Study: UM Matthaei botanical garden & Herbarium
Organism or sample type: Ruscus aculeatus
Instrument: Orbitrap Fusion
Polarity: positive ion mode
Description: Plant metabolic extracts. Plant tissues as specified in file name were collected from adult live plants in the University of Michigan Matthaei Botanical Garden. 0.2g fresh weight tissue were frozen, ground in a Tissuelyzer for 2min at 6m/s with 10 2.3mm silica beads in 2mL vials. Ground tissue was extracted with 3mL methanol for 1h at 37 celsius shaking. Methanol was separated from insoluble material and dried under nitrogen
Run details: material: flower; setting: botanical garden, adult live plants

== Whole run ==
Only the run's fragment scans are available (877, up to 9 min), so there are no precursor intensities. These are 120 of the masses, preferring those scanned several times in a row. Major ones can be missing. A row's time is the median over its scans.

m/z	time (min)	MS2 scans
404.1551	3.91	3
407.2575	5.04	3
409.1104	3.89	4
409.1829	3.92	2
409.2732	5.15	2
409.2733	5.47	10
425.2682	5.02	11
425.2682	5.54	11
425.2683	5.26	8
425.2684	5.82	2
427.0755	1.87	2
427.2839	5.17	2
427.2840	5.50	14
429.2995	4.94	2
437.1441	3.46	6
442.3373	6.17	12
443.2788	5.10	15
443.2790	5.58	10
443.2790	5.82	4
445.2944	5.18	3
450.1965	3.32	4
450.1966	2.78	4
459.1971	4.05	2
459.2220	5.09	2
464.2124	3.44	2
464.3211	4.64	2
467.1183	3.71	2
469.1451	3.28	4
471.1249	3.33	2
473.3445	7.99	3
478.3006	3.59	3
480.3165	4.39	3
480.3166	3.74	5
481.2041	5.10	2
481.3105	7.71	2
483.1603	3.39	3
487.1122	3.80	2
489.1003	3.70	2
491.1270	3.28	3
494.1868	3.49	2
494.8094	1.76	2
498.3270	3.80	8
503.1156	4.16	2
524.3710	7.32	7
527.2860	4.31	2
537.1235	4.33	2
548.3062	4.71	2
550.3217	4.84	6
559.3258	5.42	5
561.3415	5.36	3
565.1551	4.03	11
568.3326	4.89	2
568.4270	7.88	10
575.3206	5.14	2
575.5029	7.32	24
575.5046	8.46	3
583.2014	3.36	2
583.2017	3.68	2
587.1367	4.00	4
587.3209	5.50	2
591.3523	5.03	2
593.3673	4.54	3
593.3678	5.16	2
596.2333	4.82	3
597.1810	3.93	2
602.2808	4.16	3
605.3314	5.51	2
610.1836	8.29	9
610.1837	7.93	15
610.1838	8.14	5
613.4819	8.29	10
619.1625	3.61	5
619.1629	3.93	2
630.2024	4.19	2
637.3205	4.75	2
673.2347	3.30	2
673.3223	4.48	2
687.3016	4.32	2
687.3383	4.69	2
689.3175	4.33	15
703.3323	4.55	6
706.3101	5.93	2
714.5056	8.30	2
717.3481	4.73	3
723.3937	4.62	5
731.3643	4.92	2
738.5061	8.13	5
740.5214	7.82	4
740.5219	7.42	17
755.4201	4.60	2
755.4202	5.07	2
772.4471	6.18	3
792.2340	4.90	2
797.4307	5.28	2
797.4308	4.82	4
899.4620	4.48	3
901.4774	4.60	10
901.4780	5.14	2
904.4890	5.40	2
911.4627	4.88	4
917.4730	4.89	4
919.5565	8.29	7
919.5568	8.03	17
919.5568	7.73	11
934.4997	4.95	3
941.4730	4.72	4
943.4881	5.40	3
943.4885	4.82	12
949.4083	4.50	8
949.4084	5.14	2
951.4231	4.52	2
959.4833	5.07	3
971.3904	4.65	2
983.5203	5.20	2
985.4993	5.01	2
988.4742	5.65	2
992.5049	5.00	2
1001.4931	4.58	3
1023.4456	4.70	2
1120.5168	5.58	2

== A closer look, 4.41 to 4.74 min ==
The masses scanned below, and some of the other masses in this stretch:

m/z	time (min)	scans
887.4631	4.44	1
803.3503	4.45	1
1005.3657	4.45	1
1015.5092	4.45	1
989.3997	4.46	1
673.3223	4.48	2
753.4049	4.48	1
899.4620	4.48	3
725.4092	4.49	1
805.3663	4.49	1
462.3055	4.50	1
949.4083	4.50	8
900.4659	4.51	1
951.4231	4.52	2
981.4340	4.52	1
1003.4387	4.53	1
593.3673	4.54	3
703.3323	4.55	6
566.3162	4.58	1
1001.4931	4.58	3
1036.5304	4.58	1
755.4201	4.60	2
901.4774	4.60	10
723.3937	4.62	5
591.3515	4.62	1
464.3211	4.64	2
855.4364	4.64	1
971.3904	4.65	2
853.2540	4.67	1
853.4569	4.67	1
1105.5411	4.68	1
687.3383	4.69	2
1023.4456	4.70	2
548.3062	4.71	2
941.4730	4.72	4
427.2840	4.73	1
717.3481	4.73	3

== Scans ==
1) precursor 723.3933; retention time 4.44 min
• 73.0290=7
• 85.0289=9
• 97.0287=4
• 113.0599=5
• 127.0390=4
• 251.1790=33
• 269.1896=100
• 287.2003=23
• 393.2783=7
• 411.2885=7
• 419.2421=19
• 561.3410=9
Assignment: Likely formula C38H58O13 ([M+H]+, ion C38H59O13+). Confidence 0.84. Class: Steroids and steroid derivatives.
Peaks: 73.0290 C3H5O2+ | 85.0289 C4H5O2+ | 97.0287 C5H5O2+ | 113.0599 C6H9O2+ | 127.0390 C6H7O3+ | 251.1790 C19H23+ | 269.1896 C19H25O+ | 287.2003 C19H27O2+ | 393.2783 C27H37O2+ | 411.2885 C27H39O3+ | 419.2421 C24H35O6+ | 561.3410 C32H49O8+

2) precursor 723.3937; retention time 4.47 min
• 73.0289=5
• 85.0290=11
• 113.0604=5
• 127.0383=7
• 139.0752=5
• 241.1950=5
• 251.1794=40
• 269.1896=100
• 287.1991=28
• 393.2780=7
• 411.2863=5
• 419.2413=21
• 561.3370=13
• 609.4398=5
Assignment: Likely formula C38H58O13 ([M+H]+, ion C38H59O13+). Confidence 0.84. Class: Steroids and steroid derivatives.
Peaks: 73.0289 C3H5O2+ | 85.0290 C4H5O2+ | 113.0604 C6H9O2+ | 127.0383 C6H7O3+ | 139.0752 C8H11O2+ | 241.1950 C18H25+ | 251.1794 C19H23+ | 269.1896 C19H25O+ | 393.2780 C27H37O2+

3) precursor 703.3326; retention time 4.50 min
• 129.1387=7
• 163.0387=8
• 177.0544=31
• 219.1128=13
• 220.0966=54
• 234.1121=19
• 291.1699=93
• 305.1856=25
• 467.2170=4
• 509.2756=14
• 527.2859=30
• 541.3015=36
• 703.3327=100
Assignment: Likely formula C38H46N4O9 ([M+H]+, ion C38H47N4O9+). Confidence 0.97. Class: Cinnamic acids and derivatives.
Peaks: 129.1387 C7H17N2+ | 163.0387 C9H7O3+ | 177.0544 C10H9O3+ | 219.1128 C12H15N2O2+ | 220.0966 C12H14NO3+ | 234.1121 C13H16NO3+ | 291.1699 C16H23N2O3+ | 305.1856 C17H25N2O3+ | 467.2170 C26H31N2O6+ | 527.2859 C28H39N4O6+ | 541.3015 C29H41N4O6+ | 703.3327 C38H47N4O9+ precursor
Structure candidates for C38H46N4O9 [M+H]+, most likely first: COc1cc(C=CC(=O)NCCCN(CCCCNCCCNC(=O)C=Cc2ccc(O)c(O)c2)C(=O)C=Cc2ccc(O)c(O)c2)ccc1O (in silico), p=0.07 | COc1cc(C=CC(=O)NCCCNCCCCN(CCCNC(=O)C=Cc2ccc(O)c(O)c2)C(=O)C=Cc2ccc(O)c(O)c2)ccc1O (in silico), p=0.06 | something else, p=0.87

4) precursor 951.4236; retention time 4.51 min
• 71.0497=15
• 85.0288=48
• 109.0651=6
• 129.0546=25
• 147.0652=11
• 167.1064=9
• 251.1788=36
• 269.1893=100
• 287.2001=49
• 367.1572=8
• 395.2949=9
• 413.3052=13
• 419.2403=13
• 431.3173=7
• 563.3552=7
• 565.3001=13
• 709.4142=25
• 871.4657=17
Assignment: Low-mass fragments fit 147.0652 C6H11O4+, 129.0546 C6H9O3+, 109.0651 C7H9O+, 85.0288 C4H5O2+, 71.0497 C4H7O+.

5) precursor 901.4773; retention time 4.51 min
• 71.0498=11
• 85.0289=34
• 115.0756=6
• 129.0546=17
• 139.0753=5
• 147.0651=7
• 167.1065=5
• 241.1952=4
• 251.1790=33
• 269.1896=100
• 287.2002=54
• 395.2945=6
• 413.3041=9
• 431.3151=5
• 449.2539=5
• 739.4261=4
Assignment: Likely formula C45H72O18 ([M+H]+, ion C45H73O18+). Confidence 0.84. Class: Steroids and steroid derivatives.
Peaks: 71.0498 C4H7O+ | 85.0289 C4H5O2+ | 115.0756 C6H11O2+ | 129.0546 C6H9O3+ | 139.0753 C8H11O2+ | 147.0651 C6H11O4+ | 167.1065 C10H15O2+ | 241.1952 C18H25+ | 251.1790 C19H23+ | 269.1896 C19H25O+ | 287.2002 C19H27O2+ | 395.2945 C27H39O2+ | 413.3041 C27H41O3+ | 431.3151 C27H43O4+ | 449.2539 C25H37O7+ | 739.4261 C39H63O13+

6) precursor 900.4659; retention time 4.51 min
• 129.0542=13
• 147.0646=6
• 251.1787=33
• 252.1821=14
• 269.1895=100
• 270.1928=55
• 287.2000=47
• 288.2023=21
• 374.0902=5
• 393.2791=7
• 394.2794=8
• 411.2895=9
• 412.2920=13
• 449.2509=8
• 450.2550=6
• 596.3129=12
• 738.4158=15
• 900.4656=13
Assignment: Likely formula C45H70O18 ([M+H]+, ion C45H71O18+). Confidence 0.73. Class: Steroids and steroid derivatives. What was isolated is the M+1 isotope of that ion.

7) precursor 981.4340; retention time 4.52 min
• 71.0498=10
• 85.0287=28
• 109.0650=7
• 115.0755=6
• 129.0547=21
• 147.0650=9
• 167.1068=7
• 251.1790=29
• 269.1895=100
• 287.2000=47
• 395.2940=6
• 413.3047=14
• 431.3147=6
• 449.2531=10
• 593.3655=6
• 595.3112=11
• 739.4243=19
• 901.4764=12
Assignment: Mass differences fit SO3 to 901.4764. Low-mass fragments fit 167.1068 C10H15O2+, 129.0547 C6H9O3+, 115.0755 C6H11O2+, 109.0650 C7H9O+, 85.0287 C4H5O2+.

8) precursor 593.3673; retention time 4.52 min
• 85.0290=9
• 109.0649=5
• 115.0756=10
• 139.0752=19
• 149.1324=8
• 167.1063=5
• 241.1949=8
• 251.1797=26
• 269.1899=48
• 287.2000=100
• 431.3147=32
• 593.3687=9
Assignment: Likely formula C33H52O9 ([M+H]+, ion C33H53O9+). Confidence 0.74. Class: Steroids and steroid derivatives.
Peaks: 85.0290 C4H5O2+ | 109.0649 C7H9O+ | 115.0756 C6H11O2+ | 139.0752 C8H11O2+ | 149.1324 C11H17+ | 167.1063 C10H15O2+ | 241.1949 C18H25+ | 251.1797 C19H23+ | 269.1899 C19H25O+ | 287.2000 C19H27O2+ | 431.3147 C27H43O4+ | 593.3687 C33H53O9+ precursor

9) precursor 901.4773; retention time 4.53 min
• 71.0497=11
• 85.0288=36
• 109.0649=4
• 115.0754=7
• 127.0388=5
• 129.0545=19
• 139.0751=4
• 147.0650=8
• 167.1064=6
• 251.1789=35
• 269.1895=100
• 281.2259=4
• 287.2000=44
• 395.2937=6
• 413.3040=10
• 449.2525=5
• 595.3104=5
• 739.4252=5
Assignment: Likely formula C45H72O18 ([M+H]+, ion C45H73O18+). Confidence 0.85. Class: Steroids and steroid derivatives.
Peaks: 71.0497 C4H7O+ | 85.0288 C4H5O2+ | 109.0649 C7H9O+ | 115.0754 C6H11O2+ | 127.0388 C6H7O3+ | 129.0545 C6H9O3+ | 139.0751 C8H11O2+ | 147.0650 C6H11O4+ | 167.1064 C10H15O2+ | 251.1789 C19H23+ | 269.1895 C19H25O+ | 281.2259 C21H29+ | 287.2000 C19H27O2+ | 395.2937 C27H39O2+ | 413.3040 C27H41O3+ | 449.2525 C25H37O7+ | 595.3104 C31H47O11+ | 739.4252 C39H63O13+

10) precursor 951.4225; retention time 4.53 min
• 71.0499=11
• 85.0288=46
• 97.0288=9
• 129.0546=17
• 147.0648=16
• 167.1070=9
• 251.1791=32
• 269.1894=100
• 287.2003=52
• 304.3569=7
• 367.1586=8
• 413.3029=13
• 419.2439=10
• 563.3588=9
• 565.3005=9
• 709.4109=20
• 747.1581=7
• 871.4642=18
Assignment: Low-mass fragments fit 167.1070 C10H15O2+, 129.0546 C6H9O3+, 97.0288 C5H5O2+, 85.0288 C4H5O2+.

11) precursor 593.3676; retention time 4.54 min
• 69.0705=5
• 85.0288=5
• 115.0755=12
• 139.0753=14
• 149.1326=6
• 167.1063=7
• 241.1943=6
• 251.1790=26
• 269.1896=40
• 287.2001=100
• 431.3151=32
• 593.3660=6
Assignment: Likely formula C33H52O9 ([M+H]+, ion C33H53O9+). Confidence 0.74. Class: Steroids and steroid derivatives.
Peaks: 69.0705 C5H9+ | 85.0288 C4H5O2+ | 115.0755 C6H11O2+ | 139.0753 C8H11O2+ | 149.1326 C11H17+ | 167.1063 C10H15O2+ | 241.1943 C18H25+ | 251.1790 C19H23+ | 269.1896 C19H25O+ | 287.2001 C19H27O2+ | 431.3151 C27H43O4+ | 593.3660 C33H53O9+ precursor

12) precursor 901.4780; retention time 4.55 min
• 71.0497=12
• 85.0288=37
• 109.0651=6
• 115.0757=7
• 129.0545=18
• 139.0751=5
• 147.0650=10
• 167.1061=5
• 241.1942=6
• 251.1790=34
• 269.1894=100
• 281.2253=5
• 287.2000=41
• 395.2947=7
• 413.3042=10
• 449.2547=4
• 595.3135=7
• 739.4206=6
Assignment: Likely formula C45H72O18 ([M+H]+, ion C45H73O18+). Confidence 0.85. Class: Steroids and steroid derivatives.
Peaks: 71.0497 C4H7O+ | 85.0288 C4H5O2+ | 109.0651 C7H9O+ | 115.0757 C6H11O2+ | 129.0545 C6H9O3+ | 139.0751 C8H11O2+ | 147.0650 C6H11O4+ | 167.1061 C10H15O2+ | 251.1790 C19H23+ | 269.1894 C19H25O+ | 287.2000 C19H27O2+ | 395.2947 C27H39O2+ | 413.3042 C27H41O3+ | 449.2547 C25H37O7+ | 595.3135 C31H47O11+

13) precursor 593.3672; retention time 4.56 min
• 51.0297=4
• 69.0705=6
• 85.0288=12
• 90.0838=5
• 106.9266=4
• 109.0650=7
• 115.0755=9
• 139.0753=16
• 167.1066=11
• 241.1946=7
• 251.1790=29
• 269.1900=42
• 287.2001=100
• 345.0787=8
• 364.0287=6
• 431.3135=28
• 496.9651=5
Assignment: Likely formula C33H52O9 ([M+H]+, ion C33H53O9+). Confidence 0.73. Class: Steroids and steroid derivatives.
Peaks: 69.0705 C5H9+ | 85.0288 C4H5O2+ | 109.0650 C7H9O+ | 115.0755 C6H11O2+ | 139.0753 C8H11O2+ | 167.1066 C10H15O2+ | 241.1946 C18H25+ | 251.1790 C19H23+ | 269.1900 C19H25O+ | 287.2001 C19H27O2+

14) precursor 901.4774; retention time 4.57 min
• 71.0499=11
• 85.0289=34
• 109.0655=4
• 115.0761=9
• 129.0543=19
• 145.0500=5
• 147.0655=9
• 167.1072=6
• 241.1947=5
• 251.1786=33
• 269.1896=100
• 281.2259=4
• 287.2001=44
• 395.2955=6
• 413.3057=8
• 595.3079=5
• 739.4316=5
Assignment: Likely formula C45H72O18 ([M+H]+, ion C45H73O18+). Confidence 0.85. Class: Steroids and steroid derivatives.
Peaks: 71.0499 C4H7O+ | 85.0289 C4H5O2+ | 109.0655 C7H9O+ | 115.0761 C6H11O2+ | 129.0543 C6H9O3+ | 145.0500 C6H9O4+ | 147.0655 C6H11O4+ | 167.1072 C10H15O2+ | 241.1947 C18H25+ | 251.1786 C19H23+ | 269.1896 C19H25O+ | 281.2259 C21H29+ | 287.2001 C19H27O2+ | 395.2955 C27H39O2+ | 413.3057 C27H41O3+

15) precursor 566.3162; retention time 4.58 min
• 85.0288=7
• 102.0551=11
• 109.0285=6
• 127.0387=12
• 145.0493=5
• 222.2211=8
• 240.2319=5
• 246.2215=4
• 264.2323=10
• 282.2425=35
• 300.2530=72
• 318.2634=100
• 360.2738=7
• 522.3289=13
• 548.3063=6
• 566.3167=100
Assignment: Composition C26H48NO12+; not identified further. Confidence 0.97.
Peaks: 85.0288 C4H5O2+ | 102.0551 C4H8NO2+ | 109.0285 C6H5O2+ | 127.0387 C6H7O3+ | 145.0493 C6H9O4+ | 222.2211 C15H28N+ | 240.2319 C15H30NO+ | 246.2215 C17H28N+ | 264.2323 C17H30NO+ | 282.2425 C17H32NO2+ | 300.2530 C17H34NO3+ | 318.2634 C17H36NO4+ | 360.2738 C19H38NO5+ | 522.3289 C25H48NO10+ (loss of CO2) | 548.3063 C26H46NO11+ (loss of H2O) | 566.3167 C26H48NO12+ precursor

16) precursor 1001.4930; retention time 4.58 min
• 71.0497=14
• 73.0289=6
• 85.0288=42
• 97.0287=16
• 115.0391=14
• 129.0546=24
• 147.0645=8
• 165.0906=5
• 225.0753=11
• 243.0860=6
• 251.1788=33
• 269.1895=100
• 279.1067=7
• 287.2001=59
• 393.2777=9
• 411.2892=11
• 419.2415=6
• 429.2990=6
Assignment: Likely formula C49H76O21 ([M+H]+, ion C49H77O21+). Confidence 0.77. Class: Steroids and steroid derivatives.
Peaks: 71.0497 C4H7O+ | 73.0289 C3H5O2+ | 85.0288 C4H5O2+ | 97.0287 C5H5O2+ | 115.0391 C5H7O3+ | 129.0546 C6H9O3+ | 147.0645 C6H11O4+ | 165.0906 C10H13O2+ | 225.0753 C11H13O5+ | 243.0860 C11H15O6+ | 251.1788 C19H23+ | 269.1895 C19H25O+ | 279.1067 C11H19O8+ | 287.2001 C19H27O2+ | 393.2777 C27H37O2+ | 411.2892 C27H39O3+ | 429.2990 C27H41O4+

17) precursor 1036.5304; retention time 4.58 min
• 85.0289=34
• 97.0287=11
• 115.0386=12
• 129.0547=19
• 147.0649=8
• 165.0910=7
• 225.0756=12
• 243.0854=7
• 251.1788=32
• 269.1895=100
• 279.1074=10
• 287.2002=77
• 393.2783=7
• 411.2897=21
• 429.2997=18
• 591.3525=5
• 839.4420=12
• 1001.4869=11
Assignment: [M+NH4]+ of C49H78O22; a weak lead is C=C(CCC1(O)OC2CC3C4CC=C5CC(O)CC(OC6OCC(O)C(OC7OCC(O)C(O)C7O)C6OC6OC(C)C(O)C(O)C6O)C5(C)C4CCC3(C)C2C1C)COC1OC(CO)C(O)C(O)C1O or something close to it. Confidence 0.52. Class: Steroids and steroid derivatives.
Peaks: 85.0289 C4H5O2+ | 97.0287 C5H5O2+ | 115.0386 C5H7O3+ | 129.0547 C6H9O3+ | 147.0649 C6H11O4+ | 165.0910 C10H13O2+ | 225.0756 C11H13O5+ | 251.1788 C19H23+ | 269.1895 C19H25O+ | 279.1074 C11H19O8+ | 287.2002 C19H27O2+ | 393.2783 C27H37O2+ | 411.2897 C27H39O3+ | 429.2997 C27H41O4+ | 591.3525 C33H51O9+ | 839.4420 C43H67O16+

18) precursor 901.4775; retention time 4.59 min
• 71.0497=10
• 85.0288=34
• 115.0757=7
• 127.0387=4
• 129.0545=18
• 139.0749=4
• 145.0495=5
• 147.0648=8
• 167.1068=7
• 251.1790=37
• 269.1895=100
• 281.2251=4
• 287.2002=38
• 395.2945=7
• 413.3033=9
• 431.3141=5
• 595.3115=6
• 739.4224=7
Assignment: Likely formula C45H72O18 ([M+H]+, ion C45H73O18+). Confidence 0.85. Class: Steroids and steroid derivatives.
Peaks: 71.0497 C4H7O+ | 85.0288 C4H5O2+ | 115.0757 C6H11O2+ | 127.0387 C6H7O3+ | 129.0545 C6H9O3+ | 139.0749 C8H11O2+ | 145.0495 C6H9O4+ | 147.0648 C6H11O4+ | 167.1068 C10H15O2+ | 251.1790 C19H23+ | 269.1895 C19H25O+ | 287.2002 C19H27O2+ | 395.2945 C27H39O2+ | 595.3115 C31H47O11+

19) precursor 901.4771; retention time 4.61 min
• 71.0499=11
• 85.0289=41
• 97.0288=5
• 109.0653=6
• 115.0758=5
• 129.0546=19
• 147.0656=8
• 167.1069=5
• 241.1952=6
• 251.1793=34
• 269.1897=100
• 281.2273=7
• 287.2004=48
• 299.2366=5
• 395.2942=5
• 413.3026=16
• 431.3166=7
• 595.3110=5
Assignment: Likely formula C45H72O18 ([M+H]+, ion C45H73O18+). Confidence 0.84. Class: Steroids and steroid derivatives.
Peaks: 71.0499 C4H7O+ | 85.0289 C4H5O2+ | 97.0288 C5H5O2+ | 109.0653 C7H9O+ | 115.0758 C6H11O2+ | 129.0546 C6H9O3+ | 147.0656 C6H11O4+ | 167.1069 C10H15O2+ | 241.1952 C18H25+ | 251.1793 C19H23+ | 269.1897 C19H25O+ | 281.2273 C21H29+ | 287.2004 C19H27O2+ | 299.2366 C21H31O+ | 395.2942 C27H39O2+ | 431.3166 C27H43O4+ | 595.3110 C31H47O11+

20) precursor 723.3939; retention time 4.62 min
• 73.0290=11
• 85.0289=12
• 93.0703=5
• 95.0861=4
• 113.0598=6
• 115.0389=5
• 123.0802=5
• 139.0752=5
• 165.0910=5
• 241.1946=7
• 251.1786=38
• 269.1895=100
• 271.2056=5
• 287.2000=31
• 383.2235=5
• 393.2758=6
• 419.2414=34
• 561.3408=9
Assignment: Likely formula C38H58O13 ([M+H]+, ion C38H59O13+). Confidence 0.83. Class: Steroids and steroid derivatives.
Peaks: 73.0290 C3H5O2+ | 85.0289 C4H5O2+ | 93.0703 C7H9+ | 95.0861 C7H11+ | 113.0598 C6H9O2+ | 115.0389 C5H7O3+ | 123.0802 C8H11O+ | 139.0752 C8H11O2+ | 165.0910 C10H13O2+ | 241.1946 C18H25+ | 251.1786 C19H23+ | 269.1895 C19H25O+ | 271.2056 C19H27O+ | 287.2000 C19H27O2+ | 561.3408 C32H49O8+

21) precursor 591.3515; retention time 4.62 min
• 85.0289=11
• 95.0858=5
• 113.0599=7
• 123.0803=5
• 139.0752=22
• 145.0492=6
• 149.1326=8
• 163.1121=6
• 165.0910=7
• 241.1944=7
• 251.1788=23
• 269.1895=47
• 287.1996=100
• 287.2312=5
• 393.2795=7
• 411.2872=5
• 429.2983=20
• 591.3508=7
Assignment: Composition C33H51O9+; not identified further.

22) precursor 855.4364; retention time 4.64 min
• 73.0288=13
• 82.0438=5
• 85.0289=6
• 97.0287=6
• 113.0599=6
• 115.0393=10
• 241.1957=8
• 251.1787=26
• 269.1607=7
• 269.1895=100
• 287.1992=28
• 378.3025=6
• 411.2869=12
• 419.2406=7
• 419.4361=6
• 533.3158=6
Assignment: Composition C43H67O17+; not identified further. Confidence 0.95. Class: Steroids and steroid derivatives.
Peaks: 73.0288 C3H5O2+ | 85.0289 C4H5O2+ | 97.0287 C5H5O2+ | 113.0599 C6H9O2+ | 115.0393 C5H7O3+ | 241.1957 C18H25+ | 251.1787 C19H23+ | 269.1895 C19H25O+ | 533.3158 C23H49O13+

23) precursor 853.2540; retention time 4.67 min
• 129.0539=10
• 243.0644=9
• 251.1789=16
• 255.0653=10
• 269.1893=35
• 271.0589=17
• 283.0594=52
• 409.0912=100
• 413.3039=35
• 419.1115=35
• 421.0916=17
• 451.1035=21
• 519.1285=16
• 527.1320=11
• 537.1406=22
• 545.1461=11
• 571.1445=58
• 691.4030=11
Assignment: Tentative composition C42H45O19+. Confidence 0.82.
Peaks: 129.0539 C6H9O3+ | 243.0644 C14H11O4+ | 251.1789 C19H23+ | 255.0653 C15H11O4+ | 269.1893 C19H25O+ | 283.0594 C16H11O5+ | 409.0912 C22H17O8+ | 419.1115 C24H19O7+ | 421.0916 C23H17O8+ | 451.1035 C24H19O9+ | 519.1285 C28H23O10+ | 537.1406 C28H25O11+ | 545.1461 C30H25O10+ | 571.1445 C28H27O13+

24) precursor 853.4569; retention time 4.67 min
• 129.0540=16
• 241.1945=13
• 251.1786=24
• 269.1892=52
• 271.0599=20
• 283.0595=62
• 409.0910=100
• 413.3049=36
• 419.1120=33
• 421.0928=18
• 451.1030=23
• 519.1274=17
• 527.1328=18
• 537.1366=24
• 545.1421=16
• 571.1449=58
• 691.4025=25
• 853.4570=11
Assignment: Tentative composition C44H69O16+. Confidence 0.80. Class: Steroids and steroid derivatives.
Peaks: 129.0540 C6H9O3+ | 241.1945 C18H25+ | 269.1892 C19H25O+ | 271.0599 C15H11O5+ | 283.0595 C16H11O5+ | 409.0910 C22H17O8+ | 413.3049 C27H41O3+ | 419.1120 C24H19O7+ | 421.0928 C23H17O8+ | 451.1030 C24H19O9+ | 853.4570 C44H69O16+ precursor

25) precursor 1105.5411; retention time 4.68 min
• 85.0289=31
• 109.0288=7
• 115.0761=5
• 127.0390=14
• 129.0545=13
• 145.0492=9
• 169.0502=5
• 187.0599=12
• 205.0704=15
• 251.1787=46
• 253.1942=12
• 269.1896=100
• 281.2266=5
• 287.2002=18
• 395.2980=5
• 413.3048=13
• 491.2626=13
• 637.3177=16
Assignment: Composition C53H85O24+; not identified further. Confidence 0.99. Class: Steroids and steroid derivatives.
Peaks: 85.0289 C4H5O2+ | 109.0288 C6H5O2+ | 115.0761 C6H11O2+ | 127.0390 C6H7O3+ | 129.0545 C6H9O3+ | 145.0492 C6H9O4+ | 169.0502 C8H9O4+ | 187.0599 C8H11O5+ | 205.0704 C8H13O6+ | 251.1787 C19H23+ | 253.1942 C19H25+ | 269.1896 C19H25O+ | 281.2266 C21H29+ | 287.2002 C19H27O2+ | 413.3048 C27H41O3+ | 491.2626 C27H39O8+

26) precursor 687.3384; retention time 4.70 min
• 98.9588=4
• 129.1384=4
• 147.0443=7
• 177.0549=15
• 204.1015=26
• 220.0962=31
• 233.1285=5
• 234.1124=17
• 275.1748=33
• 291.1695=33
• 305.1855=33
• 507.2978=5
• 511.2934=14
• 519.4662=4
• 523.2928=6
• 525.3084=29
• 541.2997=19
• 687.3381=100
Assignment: Likely formula C38H46N4O8 ([M+H]+, ion C38H47N4O8+). Confidence 0.84. Class: Cinnamic acids and derivatives.
Peaks: 129.1384 C7H17N2+ | 147.0443 C9H7O2+ | 177.0549 C10H9O3+ | 204.1015 C12H14NO2+ | 220.0962 C12H14NO3+ | 233.1285 C13H17N2O2+ | 234.1124 C13H16NO3+ | 275.1748 C16H23N2O2+ | 291.1695 C16H23N2O3+ | 305.1855 C17H25N2O3+ | 507.2978 C29H39N4O4+ | 523.2928 C29H39N4O5+ | 525.3084 C29H41N4O5+ | 687.3381 C38H47N4O8+ precursor
Structure candidates for C38H46N4O8 [M+H]+, most likely first: COc1cc(C=CC(=O)NCCCN(CCCCNCCCNC(=O)C=Cc2ccc(O)c(O)c2)C(=O)C=Cc2ccc(O)cc2)ccc1O (in silico), p=0.05 | COc1cc(C=CC(=O)NCCCNCCCCN(CCCNC(=O)C=Cc2ccc(O)c(O)c2)C(=O)C=Cc2ccc(O)cc2)ccc1O (in silico), p=0.05 | COc1cc(C=CC(=O)NCCCNCCCCN(CCCNC(=O)C=Cc2ccc(O)cc2)C(=O)C=Cc2ccc(O)c(O)c2)ccc1O (in silico), p=0.04 | something else, p=0.86

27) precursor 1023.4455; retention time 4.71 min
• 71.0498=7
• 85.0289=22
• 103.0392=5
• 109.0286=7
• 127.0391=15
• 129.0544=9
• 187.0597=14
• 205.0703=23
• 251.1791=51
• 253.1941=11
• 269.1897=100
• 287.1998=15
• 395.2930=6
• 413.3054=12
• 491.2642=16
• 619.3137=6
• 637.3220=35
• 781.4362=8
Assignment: Low-mass fragments fit 129.0544 C6H9O3+, 127.0391 C6H7O3+, 109.0286 C6H5O2+, 103.0392 C4H7O3+, 85.0289 C4H5O2+.

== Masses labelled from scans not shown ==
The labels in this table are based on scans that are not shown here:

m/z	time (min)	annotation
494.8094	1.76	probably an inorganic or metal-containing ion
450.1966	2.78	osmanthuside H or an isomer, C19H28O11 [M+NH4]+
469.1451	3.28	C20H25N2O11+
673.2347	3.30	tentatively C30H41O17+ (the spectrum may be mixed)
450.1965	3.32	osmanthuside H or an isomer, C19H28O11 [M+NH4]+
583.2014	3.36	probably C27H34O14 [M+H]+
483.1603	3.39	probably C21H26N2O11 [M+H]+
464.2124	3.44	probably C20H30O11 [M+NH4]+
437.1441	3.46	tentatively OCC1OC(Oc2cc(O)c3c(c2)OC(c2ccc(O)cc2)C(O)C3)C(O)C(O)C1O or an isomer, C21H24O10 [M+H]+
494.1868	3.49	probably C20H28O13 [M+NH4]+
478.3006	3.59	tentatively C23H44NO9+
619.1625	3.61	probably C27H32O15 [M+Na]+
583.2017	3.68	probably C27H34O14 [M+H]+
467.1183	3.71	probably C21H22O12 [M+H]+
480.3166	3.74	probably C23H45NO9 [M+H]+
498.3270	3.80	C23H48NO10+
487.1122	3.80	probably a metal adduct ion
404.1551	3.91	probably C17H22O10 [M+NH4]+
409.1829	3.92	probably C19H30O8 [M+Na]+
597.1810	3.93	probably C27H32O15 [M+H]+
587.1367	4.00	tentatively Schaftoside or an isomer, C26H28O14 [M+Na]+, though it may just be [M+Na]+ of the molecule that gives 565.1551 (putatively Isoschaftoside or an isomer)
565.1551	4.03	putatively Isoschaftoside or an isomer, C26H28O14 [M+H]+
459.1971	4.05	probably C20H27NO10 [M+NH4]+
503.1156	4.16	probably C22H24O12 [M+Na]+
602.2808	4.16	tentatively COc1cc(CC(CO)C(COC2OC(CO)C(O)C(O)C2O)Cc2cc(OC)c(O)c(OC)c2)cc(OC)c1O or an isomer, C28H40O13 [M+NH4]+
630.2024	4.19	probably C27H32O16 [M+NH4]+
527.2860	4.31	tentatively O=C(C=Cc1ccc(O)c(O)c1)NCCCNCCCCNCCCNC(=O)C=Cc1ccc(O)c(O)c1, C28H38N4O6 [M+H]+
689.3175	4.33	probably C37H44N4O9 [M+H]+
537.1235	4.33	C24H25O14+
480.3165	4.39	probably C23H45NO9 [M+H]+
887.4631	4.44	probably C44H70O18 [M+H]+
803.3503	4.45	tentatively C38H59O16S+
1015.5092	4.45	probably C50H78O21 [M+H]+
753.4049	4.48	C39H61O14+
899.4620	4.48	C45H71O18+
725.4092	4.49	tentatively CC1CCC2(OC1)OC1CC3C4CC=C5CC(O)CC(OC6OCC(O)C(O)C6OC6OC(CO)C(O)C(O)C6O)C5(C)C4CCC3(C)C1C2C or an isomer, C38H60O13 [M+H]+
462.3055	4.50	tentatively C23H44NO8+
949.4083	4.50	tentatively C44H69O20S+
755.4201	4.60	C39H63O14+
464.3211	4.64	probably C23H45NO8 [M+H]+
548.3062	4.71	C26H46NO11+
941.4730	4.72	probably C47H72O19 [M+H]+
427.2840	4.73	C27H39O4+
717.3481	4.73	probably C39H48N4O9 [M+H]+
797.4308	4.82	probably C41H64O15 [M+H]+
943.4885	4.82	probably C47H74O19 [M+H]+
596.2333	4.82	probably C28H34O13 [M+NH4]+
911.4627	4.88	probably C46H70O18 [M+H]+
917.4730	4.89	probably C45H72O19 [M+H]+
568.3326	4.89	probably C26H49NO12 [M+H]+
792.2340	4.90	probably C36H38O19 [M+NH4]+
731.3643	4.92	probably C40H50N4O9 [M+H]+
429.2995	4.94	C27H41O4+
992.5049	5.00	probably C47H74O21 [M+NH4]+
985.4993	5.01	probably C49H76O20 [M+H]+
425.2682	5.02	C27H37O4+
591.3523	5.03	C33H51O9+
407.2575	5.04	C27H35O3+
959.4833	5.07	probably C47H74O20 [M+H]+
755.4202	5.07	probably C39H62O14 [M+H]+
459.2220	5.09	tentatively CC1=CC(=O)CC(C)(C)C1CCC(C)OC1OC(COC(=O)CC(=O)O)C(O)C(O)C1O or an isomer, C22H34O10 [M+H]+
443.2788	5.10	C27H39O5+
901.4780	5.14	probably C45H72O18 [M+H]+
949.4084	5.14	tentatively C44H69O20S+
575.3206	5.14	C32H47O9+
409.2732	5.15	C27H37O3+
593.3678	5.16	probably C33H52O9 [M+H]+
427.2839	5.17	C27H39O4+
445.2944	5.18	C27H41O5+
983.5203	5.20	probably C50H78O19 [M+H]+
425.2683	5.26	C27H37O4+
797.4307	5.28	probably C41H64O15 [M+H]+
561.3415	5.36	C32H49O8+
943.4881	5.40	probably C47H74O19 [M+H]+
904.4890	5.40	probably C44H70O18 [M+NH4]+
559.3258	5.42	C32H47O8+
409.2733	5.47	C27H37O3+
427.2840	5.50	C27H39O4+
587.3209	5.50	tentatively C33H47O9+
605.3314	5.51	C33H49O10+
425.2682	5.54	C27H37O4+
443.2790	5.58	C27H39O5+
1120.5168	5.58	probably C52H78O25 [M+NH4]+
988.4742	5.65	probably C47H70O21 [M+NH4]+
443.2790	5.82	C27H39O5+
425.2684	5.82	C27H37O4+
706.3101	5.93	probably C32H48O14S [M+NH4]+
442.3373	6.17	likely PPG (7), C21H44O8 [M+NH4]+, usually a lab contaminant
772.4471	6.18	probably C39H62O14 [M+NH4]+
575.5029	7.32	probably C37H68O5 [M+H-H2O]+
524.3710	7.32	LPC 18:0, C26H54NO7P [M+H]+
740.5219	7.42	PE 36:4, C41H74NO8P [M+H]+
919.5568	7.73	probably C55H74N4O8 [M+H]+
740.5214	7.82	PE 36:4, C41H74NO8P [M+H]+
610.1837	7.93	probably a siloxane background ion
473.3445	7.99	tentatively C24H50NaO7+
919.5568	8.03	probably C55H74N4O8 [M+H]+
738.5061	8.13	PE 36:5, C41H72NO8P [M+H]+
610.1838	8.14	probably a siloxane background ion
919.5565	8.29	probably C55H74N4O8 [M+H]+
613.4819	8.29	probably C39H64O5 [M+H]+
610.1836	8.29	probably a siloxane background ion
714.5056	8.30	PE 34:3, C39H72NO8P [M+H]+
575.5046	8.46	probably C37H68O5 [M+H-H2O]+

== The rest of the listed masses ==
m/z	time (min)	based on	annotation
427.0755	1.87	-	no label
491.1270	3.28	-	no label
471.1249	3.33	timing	probably [M+K]+ of the molecule that gives 450.1965 (osmanthuside H or an isomer)
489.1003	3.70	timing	probably [M+Na]+ of the molecule that gives 467.1183 (C21H22O12)
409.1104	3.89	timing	probably [M+Na]+ of the molecule that gives 404.1551 (C17H22O10)
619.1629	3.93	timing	probably [M+Na]+ of the molecule that gives 597.1810 (C27H32O15)
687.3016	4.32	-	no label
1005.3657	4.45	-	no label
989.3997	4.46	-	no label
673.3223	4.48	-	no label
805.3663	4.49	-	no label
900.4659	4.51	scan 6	perhaps an isotope peak of C45H71O18+
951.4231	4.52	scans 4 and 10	no label
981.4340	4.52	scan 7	no label
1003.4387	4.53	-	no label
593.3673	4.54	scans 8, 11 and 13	probably C33H52O9 [M+H]+
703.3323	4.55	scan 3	probably C38H46N4O9 [M+H]+
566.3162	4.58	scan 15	C26H48NO12+
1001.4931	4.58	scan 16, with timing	probably [M+H-H2O]+ of the molecule that gives 1036.5304 (C49H78O22)
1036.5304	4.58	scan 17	tentatively C=C(CCC1(O)OC2CC3C4CC=C5CC(O)CC(OC6OCC(O)C(OC7OCC(O)C(O)C7O)C6OC6OC(C)C(O)C(O)C6O)C5(C)C4CCC3(C)C2C1C)COC1OC(CO)C(O)C(O)C1O or an isomer, C49H78O22 [M+NH4]+
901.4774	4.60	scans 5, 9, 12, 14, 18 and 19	probably C45H72O18 [M+H]+
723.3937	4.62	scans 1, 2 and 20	probably C38H58O13 [M+H]+
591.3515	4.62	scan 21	probably C33H51O9+
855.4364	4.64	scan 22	C43H67O17+
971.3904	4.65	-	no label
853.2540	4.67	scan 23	tentatively C42H45O19+
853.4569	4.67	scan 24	tentatively C44H69O16+
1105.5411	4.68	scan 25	C53H85O24+
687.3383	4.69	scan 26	probably C38H46N4O8 [M+H]+
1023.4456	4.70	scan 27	no label
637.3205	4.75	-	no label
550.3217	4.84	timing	probably [M+H-H2O]+ of the molecule that gives 568.3326 (C26H49NO12)
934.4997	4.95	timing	probably [M+NH4]+ of the molecule that gives 917.4730 (C45H72O19)
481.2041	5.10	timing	probably [M+Na]+ of the molecule that gives 459.2220 (C22H34O10)
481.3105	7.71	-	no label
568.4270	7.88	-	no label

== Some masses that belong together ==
- At 3.32 min, 2 masses probably come from one molecule, osmanthuside H or an isomer (C19H28O11): 450.1965 [M+NH4]+ and 471.1249 [M+K]+.
- At 3.71 min, 2 masses probably come from one molecule, C21H22O12: 467.1183 [M+H]+ and 489.1003 [M+Na]+.
- At 3.91 min, 2 masses probably come from one molecule, C17H22O10: 404.1551 [M+NH4]+ and 409.1104 [M+Na]+.
- At 3.93 min, 2 masses probably come from one molecule, C27H32O15: 597.1810 [M+H]+ and 619.1629 [M+Na]+.
- At 4.58 min, 2 masses probably come from one molecule, tentatively C=C(CCC1(O)OC2CC3C4CC=C5CC(O)CC(OC6OCC(O)C(OC7OCC(O)C(O)C7O)C6OC6OC(C)C(O)C(O)C6O)C5(C)C4CCC3(C)C2C1C)COC1OC(CO)C(O)C(O)C1O or an isomer (C49H78O22): 1036.5304 [M+NH4]+ and 1001.4931 [M+H-H2O]+.
- At 4.89 min, 2 masses probably come from one molecule, C45H72O19: 917.4730 [M+H]+ and 934.4997 [M+NH4]+.
- At 4.89 min, 2 masses probably come from one molecule, C26H49NO12: 568.3326 [M+H]+ and 550.3217 [M+H-H2O]+.
- At 5.09 min, 2 masses probably come from one molecule, tentatively CC1=CC(=O)CC(C)(C)C1CCC(C)OC1OC(COC(=O)CC(=O)O)C(O)C(O)C1O or an isomer (C22H34O10): 459.2220 [M+H]+ and 481.2041 [M+Na]+.